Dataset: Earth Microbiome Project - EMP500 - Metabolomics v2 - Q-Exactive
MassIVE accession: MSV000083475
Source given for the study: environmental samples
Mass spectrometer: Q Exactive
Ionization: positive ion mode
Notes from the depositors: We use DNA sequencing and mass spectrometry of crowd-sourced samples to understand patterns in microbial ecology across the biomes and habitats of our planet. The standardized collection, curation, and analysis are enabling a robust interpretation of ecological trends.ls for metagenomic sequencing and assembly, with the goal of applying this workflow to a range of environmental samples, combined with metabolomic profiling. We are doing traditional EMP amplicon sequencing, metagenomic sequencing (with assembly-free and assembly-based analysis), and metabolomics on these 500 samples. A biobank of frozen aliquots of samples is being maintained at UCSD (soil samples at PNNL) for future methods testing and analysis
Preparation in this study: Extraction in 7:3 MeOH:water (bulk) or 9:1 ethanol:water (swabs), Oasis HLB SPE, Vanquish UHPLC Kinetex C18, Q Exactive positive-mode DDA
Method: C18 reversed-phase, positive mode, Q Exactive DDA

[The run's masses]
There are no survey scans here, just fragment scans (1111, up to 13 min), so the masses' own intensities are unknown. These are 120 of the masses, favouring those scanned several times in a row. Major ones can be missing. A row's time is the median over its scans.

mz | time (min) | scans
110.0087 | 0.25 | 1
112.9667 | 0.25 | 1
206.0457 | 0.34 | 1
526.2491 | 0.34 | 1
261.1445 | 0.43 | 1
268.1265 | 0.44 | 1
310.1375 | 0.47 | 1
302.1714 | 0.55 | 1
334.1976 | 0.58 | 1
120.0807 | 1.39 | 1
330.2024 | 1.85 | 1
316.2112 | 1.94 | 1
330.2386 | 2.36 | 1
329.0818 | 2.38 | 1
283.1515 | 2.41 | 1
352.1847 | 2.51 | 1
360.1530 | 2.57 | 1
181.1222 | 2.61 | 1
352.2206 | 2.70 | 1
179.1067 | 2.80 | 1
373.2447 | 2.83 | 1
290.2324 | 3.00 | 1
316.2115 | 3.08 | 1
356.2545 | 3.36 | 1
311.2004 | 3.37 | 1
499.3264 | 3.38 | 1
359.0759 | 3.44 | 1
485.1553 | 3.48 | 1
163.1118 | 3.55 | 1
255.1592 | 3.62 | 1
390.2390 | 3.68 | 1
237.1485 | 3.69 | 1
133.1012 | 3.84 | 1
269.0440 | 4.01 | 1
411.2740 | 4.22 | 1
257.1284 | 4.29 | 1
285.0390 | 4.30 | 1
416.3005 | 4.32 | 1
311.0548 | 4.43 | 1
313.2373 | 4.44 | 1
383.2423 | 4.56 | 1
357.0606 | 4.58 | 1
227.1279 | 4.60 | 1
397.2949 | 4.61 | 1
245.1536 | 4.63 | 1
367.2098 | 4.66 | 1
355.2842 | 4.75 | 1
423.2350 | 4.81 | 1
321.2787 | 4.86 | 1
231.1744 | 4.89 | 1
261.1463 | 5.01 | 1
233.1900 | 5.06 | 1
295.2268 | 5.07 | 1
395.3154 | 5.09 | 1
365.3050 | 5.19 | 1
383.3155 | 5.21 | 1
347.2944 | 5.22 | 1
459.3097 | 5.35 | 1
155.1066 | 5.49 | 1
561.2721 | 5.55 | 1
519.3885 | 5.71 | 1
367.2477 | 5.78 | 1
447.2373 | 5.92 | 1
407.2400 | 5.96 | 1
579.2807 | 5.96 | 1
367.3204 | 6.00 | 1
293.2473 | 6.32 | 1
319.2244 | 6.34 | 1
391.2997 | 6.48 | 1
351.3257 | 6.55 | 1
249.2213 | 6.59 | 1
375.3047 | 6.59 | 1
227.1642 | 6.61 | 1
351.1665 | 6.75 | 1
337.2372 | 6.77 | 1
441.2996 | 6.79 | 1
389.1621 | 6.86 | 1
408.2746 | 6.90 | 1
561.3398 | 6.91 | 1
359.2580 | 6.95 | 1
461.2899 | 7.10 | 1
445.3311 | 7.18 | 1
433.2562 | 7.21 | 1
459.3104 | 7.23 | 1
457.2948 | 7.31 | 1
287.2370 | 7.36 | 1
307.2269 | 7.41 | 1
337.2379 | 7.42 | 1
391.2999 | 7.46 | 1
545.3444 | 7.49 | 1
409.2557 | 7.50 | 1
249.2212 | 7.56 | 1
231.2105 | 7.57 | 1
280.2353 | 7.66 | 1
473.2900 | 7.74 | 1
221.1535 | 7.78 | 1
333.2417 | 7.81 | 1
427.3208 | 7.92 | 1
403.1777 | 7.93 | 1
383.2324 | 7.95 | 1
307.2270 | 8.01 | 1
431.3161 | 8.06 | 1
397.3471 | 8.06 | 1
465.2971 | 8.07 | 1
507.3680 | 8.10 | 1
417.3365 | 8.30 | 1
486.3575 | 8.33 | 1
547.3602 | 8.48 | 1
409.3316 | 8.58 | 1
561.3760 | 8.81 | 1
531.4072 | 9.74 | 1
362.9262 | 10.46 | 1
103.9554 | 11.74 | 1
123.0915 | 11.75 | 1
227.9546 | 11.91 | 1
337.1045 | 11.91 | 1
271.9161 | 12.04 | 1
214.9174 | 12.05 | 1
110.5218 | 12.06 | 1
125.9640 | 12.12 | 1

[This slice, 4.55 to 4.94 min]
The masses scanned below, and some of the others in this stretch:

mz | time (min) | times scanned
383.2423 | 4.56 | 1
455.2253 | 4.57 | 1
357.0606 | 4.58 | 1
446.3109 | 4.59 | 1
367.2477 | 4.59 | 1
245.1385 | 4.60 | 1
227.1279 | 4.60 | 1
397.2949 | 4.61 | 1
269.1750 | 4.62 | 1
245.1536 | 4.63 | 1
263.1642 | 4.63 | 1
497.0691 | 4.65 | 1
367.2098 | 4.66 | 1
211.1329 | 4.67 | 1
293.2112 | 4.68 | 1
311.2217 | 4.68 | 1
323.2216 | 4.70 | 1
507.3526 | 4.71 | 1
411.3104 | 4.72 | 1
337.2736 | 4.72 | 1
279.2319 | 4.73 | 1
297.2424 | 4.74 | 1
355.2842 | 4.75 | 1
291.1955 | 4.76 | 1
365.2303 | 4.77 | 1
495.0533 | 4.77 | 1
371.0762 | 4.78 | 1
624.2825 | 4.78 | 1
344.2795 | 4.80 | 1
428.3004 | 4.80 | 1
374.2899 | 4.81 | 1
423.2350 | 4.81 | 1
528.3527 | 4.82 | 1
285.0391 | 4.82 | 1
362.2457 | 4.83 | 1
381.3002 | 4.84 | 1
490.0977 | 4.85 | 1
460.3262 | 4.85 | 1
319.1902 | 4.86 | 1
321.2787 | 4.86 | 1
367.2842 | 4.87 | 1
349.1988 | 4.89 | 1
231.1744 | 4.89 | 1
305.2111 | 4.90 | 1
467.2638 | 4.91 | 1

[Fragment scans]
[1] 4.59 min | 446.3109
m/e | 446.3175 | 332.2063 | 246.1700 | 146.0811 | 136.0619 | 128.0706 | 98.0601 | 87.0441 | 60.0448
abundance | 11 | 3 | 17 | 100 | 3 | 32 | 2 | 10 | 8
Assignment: Tentative composition C23H44NO7+.
Peak formulas, by exact mass: m/z 60.0448 C2H6NO+; m/z 87.0441 C4H7O2+; m/z 128.0706 C6H10NO2+; m/z 146.0811 C6H12NO3+; m/z 246.1700 C12H24NO4+

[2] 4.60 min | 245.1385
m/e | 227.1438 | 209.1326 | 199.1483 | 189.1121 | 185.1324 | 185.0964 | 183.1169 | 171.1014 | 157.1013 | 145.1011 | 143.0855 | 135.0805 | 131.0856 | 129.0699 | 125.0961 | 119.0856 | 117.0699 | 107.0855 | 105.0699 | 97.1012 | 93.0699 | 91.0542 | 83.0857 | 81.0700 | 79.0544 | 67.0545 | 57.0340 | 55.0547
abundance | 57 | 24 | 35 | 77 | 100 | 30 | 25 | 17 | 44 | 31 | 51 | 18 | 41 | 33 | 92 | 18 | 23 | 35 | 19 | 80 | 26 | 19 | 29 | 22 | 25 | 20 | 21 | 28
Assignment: Mass differences fit C6H10O5 to 83.0857. By mass alone: 171.1014 C9H15O3+, 125.0961 C8H13O+, 107.0855 C8H11+, 97.1012 C7H13+, 93.0699 C7H9+, 83.0857 C6H11+, 81.0700 C6H9+, 79.0544 C6H7+, 67.0545 C5H7+. No confident formula. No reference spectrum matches.

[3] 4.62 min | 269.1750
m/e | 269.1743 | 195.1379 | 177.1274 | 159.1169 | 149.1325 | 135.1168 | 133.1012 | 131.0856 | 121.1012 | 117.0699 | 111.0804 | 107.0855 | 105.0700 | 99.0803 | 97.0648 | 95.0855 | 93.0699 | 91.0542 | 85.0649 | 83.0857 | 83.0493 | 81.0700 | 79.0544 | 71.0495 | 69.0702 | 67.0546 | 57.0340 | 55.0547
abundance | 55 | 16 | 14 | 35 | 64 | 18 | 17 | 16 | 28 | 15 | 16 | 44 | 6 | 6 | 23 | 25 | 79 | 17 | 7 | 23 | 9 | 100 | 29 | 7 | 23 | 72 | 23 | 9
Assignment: The ion is C15H25O4+.
Peak formulas, by exact mass: m/z 55.0547 C4H7+; m/z 57.0340 C3H5O+; m/z 67.0546 C5H7+; m/z 69.0702 C5H9+; m/z 71.0495 C4H7O+; m/z 79.0544 C6H7+; m/z 81.0700 C6H9+; m/z 83.0493 C5H7O+; m/z 83.0857 C6H11+; m/z 85.0649 C5H9O+; m/z 91.0542 C7H7+; m/z 93.0699 C7H9+; m/z 95.0855 C7H11+; m/z 97.0648 C6H9O+; m/z 99.0803 C6H11O+; m/z 105.0700 C8H9+; m/z 107.0855 C8H11+; m/z 111.0804 C7H11O+; m/z 117.0699 C9H9+; m/z 149.1325 C11H17+; m/z 159.1169 C12H15+; m/z 177.1274 C12H17O+; m/z 195.1379 C12H19O2+; m/z 269.1743 C15H25O4+ (precursor)

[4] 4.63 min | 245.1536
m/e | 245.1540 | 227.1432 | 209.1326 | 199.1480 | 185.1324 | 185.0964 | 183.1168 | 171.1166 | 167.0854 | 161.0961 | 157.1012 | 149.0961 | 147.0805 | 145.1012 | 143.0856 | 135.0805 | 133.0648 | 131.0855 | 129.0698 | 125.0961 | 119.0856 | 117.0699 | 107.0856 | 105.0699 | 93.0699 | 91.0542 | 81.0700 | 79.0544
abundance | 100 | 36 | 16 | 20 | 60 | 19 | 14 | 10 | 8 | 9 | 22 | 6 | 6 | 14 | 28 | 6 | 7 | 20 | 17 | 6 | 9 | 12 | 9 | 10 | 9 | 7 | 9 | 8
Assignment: The ion is C16H21O2+.
Peak formulas, by exact mass: m/z 79.0544 C6H7+; m/z 81.0700 C6H9+; m/z 91.0542 C7H7+; m/z 93.0699 C7H9+; m/z 105.0699 C8H9+; m/z 107.0856 C8H11+; m/z 117.0699 C9H9+; m/z 119.0856 C9H11+; m/z 125.0961 C8H13O+; m/z 129.0698 C10H9+; m/z 133.0648 C9H9O+; m/z 135.0805 C9H11O+; m/z 143.0856 C11H11+; m/z 147.0805 C10H11O+; m/z 149.0961 C10H13O+; m/z 157.1012 C12H13+; m/z 161.0961 C11H13O+; m/z 167.0854 C13H11+; m/z 171.1166 C13H15+; m/z 183.1168 C14H15+; m/z 185.0964 C13H13O+; m/z 185.1324 C14H17+; m/z 199.1480 C15H19+; m/z 209.1326 C16H17+; m/z 227.1432 C16H19O+; m/z 245.1540 C16H21O2+ (precursor)

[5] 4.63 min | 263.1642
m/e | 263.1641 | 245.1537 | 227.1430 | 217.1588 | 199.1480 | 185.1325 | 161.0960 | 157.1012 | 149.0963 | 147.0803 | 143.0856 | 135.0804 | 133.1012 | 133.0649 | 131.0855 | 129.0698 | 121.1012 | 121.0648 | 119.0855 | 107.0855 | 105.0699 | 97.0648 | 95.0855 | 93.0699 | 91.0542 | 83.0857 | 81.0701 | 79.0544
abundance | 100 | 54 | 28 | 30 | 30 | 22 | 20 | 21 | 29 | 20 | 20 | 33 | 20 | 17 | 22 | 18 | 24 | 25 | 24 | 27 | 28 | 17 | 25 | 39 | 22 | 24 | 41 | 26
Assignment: The ion is C16H23O3+.
Peak formulas, by exact mass: m/z 79.0544 C6H7+; m/z 81.0701 C6H9+; m/z 83.0857 C6H11+; m/z 91.0542 C7H7+; m/z 93.0699 C7H9+; m/z 95.0855 C7H11+; m/z 97.0648 C6H9O+; m/z 105.0699 C8H9+; m/z 107.0855 C8H11+; m/z 119.0855 C9H11+; m/z 121.0648 C8H9O+; m/z 129.0698 C10H9+; m/z 133.0649 C9H9O+; m/z 135.0804 C9H11O+; m/z 143.0856 C11H11+; m/z 147.0803 C10H11O+; m/z 149.0963 C10H13O+; m/z 157.1012 C12H13+; m/z 161.0960 C11H13O+; m/z 185.1325 C14H17+; m/z 199.1480 C15H19+; m/z 217.1588 C15H21O+; m/z 227.1430 C16H19O+; m/z 245.1537 C16H21O2+; m/z 263.1641 C16H23O3+ (precursor)

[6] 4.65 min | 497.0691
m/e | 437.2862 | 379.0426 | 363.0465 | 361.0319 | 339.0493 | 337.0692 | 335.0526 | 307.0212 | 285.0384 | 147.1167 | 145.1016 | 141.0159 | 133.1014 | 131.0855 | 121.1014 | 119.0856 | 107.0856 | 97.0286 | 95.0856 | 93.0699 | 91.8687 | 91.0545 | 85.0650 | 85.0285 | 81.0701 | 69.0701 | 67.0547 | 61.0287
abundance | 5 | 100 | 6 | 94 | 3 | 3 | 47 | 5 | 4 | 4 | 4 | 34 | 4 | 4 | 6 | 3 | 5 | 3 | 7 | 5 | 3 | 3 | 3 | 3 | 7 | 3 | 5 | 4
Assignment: Likely formula C22H18O12 ([M+Na]+, ion C22H18NaO12+). Class: Depsides and depsidones.
Peak formulas, by exact mass: m/z 67.0547 C5H7+; m/z 81.0701 C6H9+; m/z 93.0699 C7H9+; m/z 95.0856 C7H11+; m/z 107.0856 C8H11+; m/z 141.0159 C4H6NaO4+; m/z 307.0212 C15H8NaO6+; m/z 335.0526 C17H12NaO6+; m/z 361.0319 C18H10NaO7+; m/z 363.0465 C18H12NaO7+; m/z 379.0426 C18H12NaO8+
Structure candidates for C22H18O12 [M+Na]+, most likely first: Cc1cc(O)c(C=O)c2c1C(=O)Oc1c(COCOC=CC(=O)O)c(O)c(C(=O)O)c(C)c1O2, p=27%; Succinprotocetraric acid, Cc1cc(O)c(C=O)c2c1C(=O)Oc1c(COC(=O)CCC(=O)O)c(O)c(C(=O)O)c(C)c1O2, p=22%; other, p=51%

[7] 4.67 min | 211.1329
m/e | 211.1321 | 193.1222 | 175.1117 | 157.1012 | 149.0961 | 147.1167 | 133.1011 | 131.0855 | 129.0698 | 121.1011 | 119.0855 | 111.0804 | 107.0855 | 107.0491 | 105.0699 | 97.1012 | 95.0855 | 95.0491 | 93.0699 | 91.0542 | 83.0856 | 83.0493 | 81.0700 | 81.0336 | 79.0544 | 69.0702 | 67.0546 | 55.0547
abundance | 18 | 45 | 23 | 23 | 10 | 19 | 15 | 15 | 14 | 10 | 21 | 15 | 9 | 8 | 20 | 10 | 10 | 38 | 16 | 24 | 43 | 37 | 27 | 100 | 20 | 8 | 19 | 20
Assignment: The ion is C12H19O3+.
Peak formulas, by exact mass: m/z 55.0547 C4H7+; m/z 67.0546 C5H7+; m/z 69.0702 C5H9+; m/z 79.0544 C6H7+; m/z 81.0336 C5H5O+; m/z 81.0700 C6H9+; m/z 83.0493 C5H7O+; m/z 83.0856 C6H11+; m/z 91.0542 C7H7+; m/z 93.0699 C7H9+; m/z 95.0491 C6H7O+; m/z 95.0855 C7H11+; m/z 97.1012 C7H13+; m/z 105.0699 C8H9+; m/z 107.0491 C7H7O+; m/z 107.0855 C8H11+; m/z 111.0804 C7H11O+; m/z 119.0855 C9H11+; m/z 129.0698 C10H9+; m/z 149.0961 C10H13O+; m/z 157.1012 C12H13+; m/z 175.1117 C12H15O+; m/z 193.1222 C12H17O2+; m/z 211.1321 C12H19O3+ (precursor)

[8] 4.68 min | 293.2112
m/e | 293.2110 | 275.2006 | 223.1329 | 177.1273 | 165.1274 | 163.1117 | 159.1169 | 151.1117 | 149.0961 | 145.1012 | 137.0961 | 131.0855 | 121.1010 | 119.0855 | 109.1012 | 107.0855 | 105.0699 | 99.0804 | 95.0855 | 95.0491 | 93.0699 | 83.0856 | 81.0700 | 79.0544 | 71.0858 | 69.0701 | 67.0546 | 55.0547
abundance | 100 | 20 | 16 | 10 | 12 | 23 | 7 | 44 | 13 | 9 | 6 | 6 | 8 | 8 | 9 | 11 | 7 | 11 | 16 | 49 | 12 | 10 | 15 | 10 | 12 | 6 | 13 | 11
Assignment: The ion is C18H29O3+.
Peak formulas, by exact mass: m/z 55.0547 C4H7+; m/z 67.0546 C5H7+; m/z 69.0701 C5H9+; m/z 71.0858 C5H11+; m/z 79.0544 C6H7+; m/z 81.0700 C6H9+; m/z 83.0856 C6H11+; m/z 93.0699 C7H9+; m/z 95.0491 C6H7O+; m/z 95.0855 C7H11+; m/z 99.0804 C6H11O+; m/z 105.0699 C8H9+; m/z 107.0855 C8H11+; m/z 109.1012 C8H13+; m/z 119.0855 C9H11+; m/z 137.0961 C9H13O+; m/z 149.0961 C10H13O+; m/z 151.1117 C10H15O+; m/z 159.1169 C12H15+; m/z 163.1117 C11H15O+; m/z 165.1274 C11H17O+; m/z 177.1273 C12H17O+; m/z 223.1329 C13H19O3+; m/z 275.2006 C18H27O2+; m/z 293.2110 C18H29O3+ (precursor)

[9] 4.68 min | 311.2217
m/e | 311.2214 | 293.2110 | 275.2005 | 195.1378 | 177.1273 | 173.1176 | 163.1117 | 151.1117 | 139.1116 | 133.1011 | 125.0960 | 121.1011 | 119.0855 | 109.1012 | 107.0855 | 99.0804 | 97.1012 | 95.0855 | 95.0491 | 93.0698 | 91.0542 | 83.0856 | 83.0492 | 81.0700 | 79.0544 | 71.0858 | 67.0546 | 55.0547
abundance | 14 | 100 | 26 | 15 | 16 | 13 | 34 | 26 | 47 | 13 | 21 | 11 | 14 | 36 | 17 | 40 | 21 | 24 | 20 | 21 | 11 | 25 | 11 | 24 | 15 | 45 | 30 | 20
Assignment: The ion is C18H31O4+.
Peak formulas, by exact mass: m/z 55.0547 C4H7+; m/z 67.0546 C5H7+; m/z 71.0858 C5H11+; m/z 79.0544 C6H7+; m/z 81.0700 C6H9+; m/z 83.0492 C5H7O+; m/z 83.0856 C6H11+; m/z 91.0542 C7H7+; m/z 93.0698 C7H9+; m/z 95.0491 C6H7O+; m/z 95.0855 C7H11+; m/z 97.1012 C7H13+; m/z 99.0804 C6H11O+; m/z 107.0855 C8H11+; m/z 109.1012 C8H13+; m/z 119.0855 C9H11+; m/z 125.0960 C8H13O+; m/z 139.1116 C9H15O+; m/z 151.1117 C10H15O+; m/z 163.1117 C11H15O+; m/z 173.1176 C9H17O3+; m/z 177.1273 C12H17O+; m/z 195.1378 C12H19O2+; m/z 275.2005 C18H27O2+; m/z 293.2110 C18H29O3+; m/z 311.2214 C18H31O4+ (precursor)

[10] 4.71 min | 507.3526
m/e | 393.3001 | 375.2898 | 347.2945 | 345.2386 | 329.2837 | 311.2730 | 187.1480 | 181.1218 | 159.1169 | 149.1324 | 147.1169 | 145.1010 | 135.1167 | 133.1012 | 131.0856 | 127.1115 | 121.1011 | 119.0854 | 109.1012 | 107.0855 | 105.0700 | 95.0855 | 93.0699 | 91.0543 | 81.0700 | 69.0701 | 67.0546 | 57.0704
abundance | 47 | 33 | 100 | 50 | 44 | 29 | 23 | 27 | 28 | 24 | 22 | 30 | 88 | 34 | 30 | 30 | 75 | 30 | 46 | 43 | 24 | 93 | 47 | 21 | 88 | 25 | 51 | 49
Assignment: Tentative composition C26H51O9+. Another ion of the same compound would help confirm this.
Peak formulas, by exact mass: m/z 57.0704 C4H9+; m/z 67.0546 C5H7+; m/z 69.0701 C5H9+; m/z 81.0700 C6H9+; m/z 91.0543 C7H7+; m/z 93.0699 C7H9+; m/z 95.0855 C7H11+; m/z 105.0700 C8H9+; m/z 107.0855 C8H11+; m/z 109.1012 C8H13+; m/z 119.0854 C9H11+; m/z 127.1115 C8H15O+; m/z 149.1324 C11H17+; m/z 159.1169 C12H15+; m/z 181.1218 C11H17O2+; m/z 187.1480 C14H19+; m/z 311.2730 C23H35+; m/z 329.2837 C23H37O+; m/z 347.2945 C23H39O2+; m/z 375.2898 C24H39O3+; m/z 393.3001 C24H41O4+

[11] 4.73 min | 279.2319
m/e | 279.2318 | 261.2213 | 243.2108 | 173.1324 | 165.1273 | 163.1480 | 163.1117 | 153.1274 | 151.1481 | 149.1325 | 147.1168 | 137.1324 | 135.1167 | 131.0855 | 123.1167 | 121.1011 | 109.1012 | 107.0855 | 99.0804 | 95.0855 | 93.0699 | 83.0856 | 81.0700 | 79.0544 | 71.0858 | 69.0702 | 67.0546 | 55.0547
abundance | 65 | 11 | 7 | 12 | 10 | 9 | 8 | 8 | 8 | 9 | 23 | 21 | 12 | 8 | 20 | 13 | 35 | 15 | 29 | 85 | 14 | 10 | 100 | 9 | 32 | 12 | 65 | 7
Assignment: The ion is C18H31O2+. Class: Fatty Acyls.
Peak formulas, by exact mass: m/z 55.0547 C4H7+; m/z 67.0546 C5H7+; m/z 69.0702 C5H9+; m/z 71.0858 C5H11+; m/z 79.0544 C6H7+; m/z 81.0700 C6H9+; m/z 83.0856 C6H11+; m/z 93.0699 C7H9+; m/z 95.0855 C7H11+; m/z 99.0804 C6H11O+; m/z 107.0855 C8H11+; m/z 109.1012 C8H13+; m/z 123.1167 C9H15+; m/z 137.1324 C10H17+; m/z 149.1325 C11H17+; m/z 151.1481 C11H19+; m/z 153.1274 C10H17O+; m/z 163.1117 C11H15O+; m/z 163.1480 C12H19+; m/z 165.1273 C11H17O+; m/z 243.2108 C18H27+; m/z 261.2213 C18H29O+; m/z 279.2318 C18H31O2+ (precursor)

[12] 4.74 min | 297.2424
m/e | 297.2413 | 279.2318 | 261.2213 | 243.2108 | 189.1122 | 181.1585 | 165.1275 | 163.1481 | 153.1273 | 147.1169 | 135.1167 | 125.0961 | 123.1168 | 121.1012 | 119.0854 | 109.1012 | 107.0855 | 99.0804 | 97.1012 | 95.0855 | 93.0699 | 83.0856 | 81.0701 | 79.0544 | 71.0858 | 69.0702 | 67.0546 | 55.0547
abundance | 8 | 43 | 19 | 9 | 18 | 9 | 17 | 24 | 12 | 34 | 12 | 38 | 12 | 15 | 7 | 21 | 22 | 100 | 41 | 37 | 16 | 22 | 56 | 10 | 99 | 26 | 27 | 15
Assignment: The ion is C18H33O3+.
Peak formulas, by exact mass: m/z 55.0547 C4H7+; m/z 67.0546 C5H7+; m/z 69.0702 C5H9+; m/z 71.0858 C5H11+; m/z 79.0544 C6H7+; m/z 81.0701 C6H9+; m/z 83.0856 C6H11+; m/z 93.0699 C7H9+; m/z 95.0855 C7H11+; m/z 97.1012 C7H13+; m/z 99.0804 C6H11O+; m/z 107.0855 C8H11+; m/z 109.1012 C8H13+; m/z 119.0854 C9H11+; m/z 123.1168 C9H15+; m/z 125.0961 C8H13O+; m/z 153.1273 C10H17O+; m/z 163.1481 C12H19+; m/z 165.1275 C11H17O+; m/z 181.1585 C12H21O+; m/z 243.2108 C18H27+; m/z 261.2213 C18H29O+; m/z 279.2318 C18H31O2+; m/z 297.2413 C18H33O3+ (precursor)

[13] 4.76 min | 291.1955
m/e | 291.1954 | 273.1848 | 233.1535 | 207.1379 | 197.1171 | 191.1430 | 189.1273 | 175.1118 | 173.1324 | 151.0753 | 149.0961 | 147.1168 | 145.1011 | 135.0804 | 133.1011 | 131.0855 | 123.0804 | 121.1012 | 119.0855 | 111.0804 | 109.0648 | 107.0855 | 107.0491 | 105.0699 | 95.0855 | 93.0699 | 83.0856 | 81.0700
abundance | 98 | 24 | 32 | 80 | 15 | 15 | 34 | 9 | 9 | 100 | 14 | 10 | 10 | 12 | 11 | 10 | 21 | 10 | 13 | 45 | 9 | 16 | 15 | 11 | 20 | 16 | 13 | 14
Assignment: The ion is C18H27O3+.
Peak formulas, by exact mass: m/z 81.0700 C6H9+; m/z 83.0856 C6H11+; m/z 93.0699 C7H9+; m/z 95.0855 C7H11+; m/z 105.0699 C8H9+; m/z 107.0491 C7H7O+; m/z 107.0855 C8H11+; m/z 109.0648 C7H9O+; m/z 111.0804 C7H11O+; m/z 119.0855 C9H11+; m/z 123.0804 C8H11O+; m/z 135.0804 C9H11O+; m/z 149.0961 C10H13O+; m/z 151.0753 C9H11O2+; m/z 173.1324 C13H17+; m/z 175.1118 C12H15O+; m/z 189.1273 C13H17O+; m/z 191.1430 C13H19O+; m/z 197.1171 C11H17O3+; m/z 207.1379 C13H19O2+; m/z 233.1535 C15H21O2+; m/z 273.1848 C18H25O2+; m/z 291.1954 C18H27O3+ (precursor)

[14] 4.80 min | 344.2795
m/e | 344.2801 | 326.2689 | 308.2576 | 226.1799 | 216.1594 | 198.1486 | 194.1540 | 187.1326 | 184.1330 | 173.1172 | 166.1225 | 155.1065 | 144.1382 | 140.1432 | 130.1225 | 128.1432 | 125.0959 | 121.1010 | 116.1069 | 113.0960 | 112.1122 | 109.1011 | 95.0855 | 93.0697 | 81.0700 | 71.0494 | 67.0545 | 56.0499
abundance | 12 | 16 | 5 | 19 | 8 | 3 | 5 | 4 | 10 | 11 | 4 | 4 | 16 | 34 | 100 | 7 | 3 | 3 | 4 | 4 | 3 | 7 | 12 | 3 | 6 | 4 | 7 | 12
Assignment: The ion is C19H38NO4+.
Peak formulas, by exact mass: m/z 56.0499 C3H6N+; m/z 67.0545 C5H7+; m/z 81.0700 C6H9+; m/z 95.0855 C7H11+; m/z 109.1011 C8H13+; m/z 116.1069 C6H14NO+; m/z 128.1432 C8H18N+; m/z 130.1225 C7H16NO+; m/z 140.1432 C9H18N+; m/z 144.1382 C8H18NO+; m/z 155.1065 C9H15O2+; m/z 173.1172 C9H17O3+; m/z 184.1330 C10H18NO2+; m/z 216.1594 C11H22NO3+; m/z 226.1799 C13H24NO2+; m/z 308.2576 C19H34NO2+; m/z 326.2689 C19H36NO3+; m/z 344.2801 C19H38NO4+ (precursor)

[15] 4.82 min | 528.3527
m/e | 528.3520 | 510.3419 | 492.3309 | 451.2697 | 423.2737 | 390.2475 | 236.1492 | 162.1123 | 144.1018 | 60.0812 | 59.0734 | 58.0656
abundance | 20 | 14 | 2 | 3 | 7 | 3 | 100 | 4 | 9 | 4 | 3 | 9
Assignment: Tentatively the lipid LDGTS 18:3;O2 (C28H49NO8, [M+H]+).
Peak formulas, by exact mass: m/z 58.0656 C3H8N+; m/z 144.1018 C7H14NO2+; m/z 162.1123 C7H16NO3+; m/z 236.1492 C10H22NO5+; m/z 423.2737 C24H39O6+; m/z 510.3419 C28H48NO7+; m/z 528.3520 C28H50NO8+ (precursor)

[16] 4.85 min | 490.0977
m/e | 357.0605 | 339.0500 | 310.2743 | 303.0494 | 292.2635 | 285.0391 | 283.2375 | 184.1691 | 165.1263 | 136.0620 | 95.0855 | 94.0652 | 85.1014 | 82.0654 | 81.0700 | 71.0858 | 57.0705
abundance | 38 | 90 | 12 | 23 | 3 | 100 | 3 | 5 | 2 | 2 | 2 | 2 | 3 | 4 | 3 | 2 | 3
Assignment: Likely Fumarprotocetraric Acid, Cc1cc(O)c(C=O)c2c1C(=O)Oc1c(COC(=O)C=CC(=O)O)c(O)c(C(=O)O)c(C)c1O2 (C22H16O12, [M+NH4]+). Class: Depsides and depsidones.
Peak formulas, by exact mass: m/z 285.0391 C15H9O6+; m/z 303.0494 C15H11O7+; m/z 339.0500 C18H11O7+; m/z 357.0605 C18H13O8+
Structure candidates, most likely first: Fumarprotocetraric Acid, Cc1cc(O)c(C=O)c2c1C(=O)Oc1c(COC(=O)C=CC(=O)O)c(O)c(C(=O)O)c(C)c1O2 as [M+NH4]+, p=86%; Cc1cc(O)c(C=O)c2c1C(=O)Oc1c(CO)c(O)c(C(=O)NC(CC(=O)O)C(=O)O)c(C)c1O2 as [M+H]+ (in silico), p=3%; other, p=11%

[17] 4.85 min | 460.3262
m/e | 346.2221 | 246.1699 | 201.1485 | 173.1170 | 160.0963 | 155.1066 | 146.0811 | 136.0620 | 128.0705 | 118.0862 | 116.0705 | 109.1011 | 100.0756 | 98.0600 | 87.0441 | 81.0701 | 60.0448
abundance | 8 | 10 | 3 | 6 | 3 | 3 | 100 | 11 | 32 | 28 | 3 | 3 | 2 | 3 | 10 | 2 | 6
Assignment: Candidate ion formulas, none certain: C24H46NO7+ 0.68. If C24H46NO7+: assigned ions: 346.2221 C17H32NO6+, 246.1699 C12H24NO4+, 173.1170 C9H17O3+, 87.0441 C4H7O2+. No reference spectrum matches.

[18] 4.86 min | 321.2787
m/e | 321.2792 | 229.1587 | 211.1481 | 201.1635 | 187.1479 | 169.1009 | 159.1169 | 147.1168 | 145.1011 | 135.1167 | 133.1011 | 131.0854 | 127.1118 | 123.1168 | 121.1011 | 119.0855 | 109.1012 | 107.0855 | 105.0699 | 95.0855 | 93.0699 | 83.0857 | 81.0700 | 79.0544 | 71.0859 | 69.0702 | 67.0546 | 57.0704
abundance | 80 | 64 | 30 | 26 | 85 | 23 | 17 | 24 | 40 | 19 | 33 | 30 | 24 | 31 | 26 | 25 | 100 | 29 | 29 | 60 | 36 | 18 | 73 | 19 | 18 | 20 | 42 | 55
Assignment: Tentatively pregnanediol, CC(O)C1CCC2C3CCC4CC(O)CCC4(C)C3CCC12C or a related isomer (C21H36O2, [M+H]+).
Peak formulas, by exact mass: m/z 57.0704 C4H9+; m/z 67.0546 C5H7+; m/z 69.0702 C5H9+; m/z 71.0859 C5H11+; m/z 79.0544 C6H7+; m/z 81.0700 C6H9+; m/z 83.0857 C6H11+; m/z 93.0699 C7H9+; m/z 95.0855 C7H11+; m/z 105.0699 C8H9+; m/z 107.0855 C8H11+; m/z 109.1012 C8H13+; m/z 119.0855 C9H11+; m/z 123.1168 C9H15+; m/z 127.1118 C8H15O+; m/z 159.1169 C12H15+; m/z 321.2792 C21H37O2+ (precursor)
Structure candidates for C21H36O2 [M+H]+, most likely first: pregnanediol, CC(O)C1CCC2C3CCC4CC(O)CCC4(C)C3CCC12C, p=28%; bolasterone m, CC1CC2CC(O)CCC2(C)C2CCC3(C)C(CCC3(C)O)C12, p=7%; other, p=65%

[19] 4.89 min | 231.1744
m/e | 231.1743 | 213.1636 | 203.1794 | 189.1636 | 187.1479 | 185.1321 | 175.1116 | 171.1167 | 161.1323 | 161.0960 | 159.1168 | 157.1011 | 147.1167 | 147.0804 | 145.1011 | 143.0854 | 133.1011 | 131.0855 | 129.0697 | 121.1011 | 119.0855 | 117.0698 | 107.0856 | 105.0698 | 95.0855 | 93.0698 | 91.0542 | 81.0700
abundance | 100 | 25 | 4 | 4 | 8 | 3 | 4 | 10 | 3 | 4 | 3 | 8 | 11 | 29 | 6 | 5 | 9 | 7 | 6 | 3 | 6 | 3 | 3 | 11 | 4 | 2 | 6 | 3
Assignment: The ion is C16H23O+.
Peak formulas, by exact mass: m/z 81.0700 C6H9+; m/z 91.0542 C7H7+; m/z 93.0698 C7H9+; m/z 95.0855 C7H11+; m/z 105.0698 C8H9+; m/z 107.0856 C8H11+; m/z 117.0698 C9H9+; m/z 119.0855 C9H11+; m/z 129.0697 C10H9+; m/z 143.0854 C11H11+; m/z 147.0804 C10H11O+; m/z 157.1011 C12H13+; m/z 159.1168 C12H15+; m/z 161.0960 C11H13O+; m/z 161.1323 C12H17+; m/z 171.1167 C13H15+; m/z 175.1116 C12H15O+; m/z 185.1321 C14H17+; m/z 187.1479 C14H19+; m/z 189.1636 C14H21+; m/z 203.1794 C15H23+; m/z 213.1636 C16H21+; m/z 231.1743 C16H23O+ (precursor)

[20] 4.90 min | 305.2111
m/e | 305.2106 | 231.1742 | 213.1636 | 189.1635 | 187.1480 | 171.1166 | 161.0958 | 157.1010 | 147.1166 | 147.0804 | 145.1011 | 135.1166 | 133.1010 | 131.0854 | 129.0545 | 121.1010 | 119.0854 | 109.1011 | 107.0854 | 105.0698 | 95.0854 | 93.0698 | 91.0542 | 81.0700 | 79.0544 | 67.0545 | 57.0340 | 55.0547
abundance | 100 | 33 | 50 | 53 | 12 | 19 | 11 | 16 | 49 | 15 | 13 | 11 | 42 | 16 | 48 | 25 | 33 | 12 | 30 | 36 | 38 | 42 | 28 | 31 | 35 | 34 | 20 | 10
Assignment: The ion is C19H29O3+.
Peak formulas, by exact mass: m/z 55.0547 C4H7+; m/z 57.0340 C3H5O+; m/z 67.0545 C5H7+; m/z 79.0544 C6H7+; m/z 81.0700 C6H9+; m/z 91.0542 C7H7+; m/z 93.0698 C7H9+; m/z 95.0854 C7H11+; m/z 105.0698 C8H9+; m/z 107.0854 C8H11+; m/z 109.1011 C8H13+; m/z 119.0854 C9H11+; m/z 129.0545 C6H9O3+; m/z 147.0804 C10H11O+; m/z 157.1010 C12H13+; m/z 161.0958 C11H13O+; m/z 171.1166 C13H15+; m/z 187.1480 C14H19+; m/z 189.1635 C14H21+; m/z 213.1636 C16H21+; m/z 231.1742 C16H23O+; m/z 305.2106 C19H29O3+ (precursor)

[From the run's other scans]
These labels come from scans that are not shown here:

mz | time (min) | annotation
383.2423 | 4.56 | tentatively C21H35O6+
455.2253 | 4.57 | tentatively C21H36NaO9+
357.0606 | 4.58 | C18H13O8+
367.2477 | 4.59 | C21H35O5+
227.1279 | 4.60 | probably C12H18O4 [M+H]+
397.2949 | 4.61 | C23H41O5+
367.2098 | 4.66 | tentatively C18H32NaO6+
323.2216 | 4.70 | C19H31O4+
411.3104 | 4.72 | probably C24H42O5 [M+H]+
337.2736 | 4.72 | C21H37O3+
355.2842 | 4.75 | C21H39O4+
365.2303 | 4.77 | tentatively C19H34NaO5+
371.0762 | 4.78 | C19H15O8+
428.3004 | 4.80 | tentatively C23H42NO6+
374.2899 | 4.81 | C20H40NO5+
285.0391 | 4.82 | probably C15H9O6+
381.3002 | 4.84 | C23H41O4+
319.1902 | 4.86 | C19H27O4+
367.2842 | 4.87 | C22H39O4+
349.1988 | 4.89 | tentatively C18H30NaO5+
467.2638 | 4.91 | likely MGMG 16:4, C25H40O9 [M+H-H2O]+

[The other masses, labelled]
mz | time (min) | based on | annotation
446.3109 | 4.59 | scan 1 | tentatively C23H44NO7+
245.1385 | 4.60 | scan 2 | not assigned
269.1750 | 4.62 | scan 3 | C15H25O4+
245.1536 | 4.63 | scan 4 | C16H21O2+
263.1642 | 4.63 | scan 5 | C16H23O3+
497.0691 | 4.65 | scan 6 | probably C22H18O12 [M+Na]+
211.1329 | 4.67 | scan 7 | C12H19O3+
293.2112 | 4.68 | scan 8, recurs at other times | C18H29O3+ (perhaps background, or a peak's tail)
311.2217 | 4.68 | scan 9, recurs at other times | C18H31O4+ (perhaps background, or a peak's tail)
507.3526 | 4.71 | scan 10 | tentatively C26H51O9+
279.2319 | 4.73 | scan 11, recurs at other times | C18H31O2+ (perhaps background, or a peak's tail)
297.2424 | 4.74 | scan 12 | C18H33O3+
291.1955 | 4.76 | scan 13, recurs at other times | C18H27O3+ (perhaps background, or a peak's tail)
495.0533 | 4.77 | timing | probably [M+Na]+ of the molecule that gives 490.0977 (likely Fumarprotocetraric Acid)
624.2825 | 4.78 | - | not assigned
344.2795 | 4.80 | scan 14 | C19H38NO4+
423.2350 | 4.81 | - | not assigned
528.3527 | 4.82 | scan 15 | tentatively LDGTS 18:3;O2, C28H49NO8 [M+H]+
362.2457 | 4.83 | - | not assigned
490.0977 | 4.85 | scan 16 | likely Fumarprotocetraric Acid, C22H16O12 [M+NH4]+
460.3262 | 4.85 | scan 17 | not assigned
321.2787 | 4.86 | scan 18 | tentatively pregnanediol or an isomer, C21H36O2 [M+H]+
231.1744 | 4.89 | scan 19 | C16H23O+
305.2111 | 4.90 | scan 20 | C19H29O3+

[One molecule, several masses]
- At 4.85 min, 2 masses probably come from one molecule, likely Fumarprotocetraric Acid (C22H16O12): 490.0977 [M+NH4]+ and 495.0533 [M+Na]+.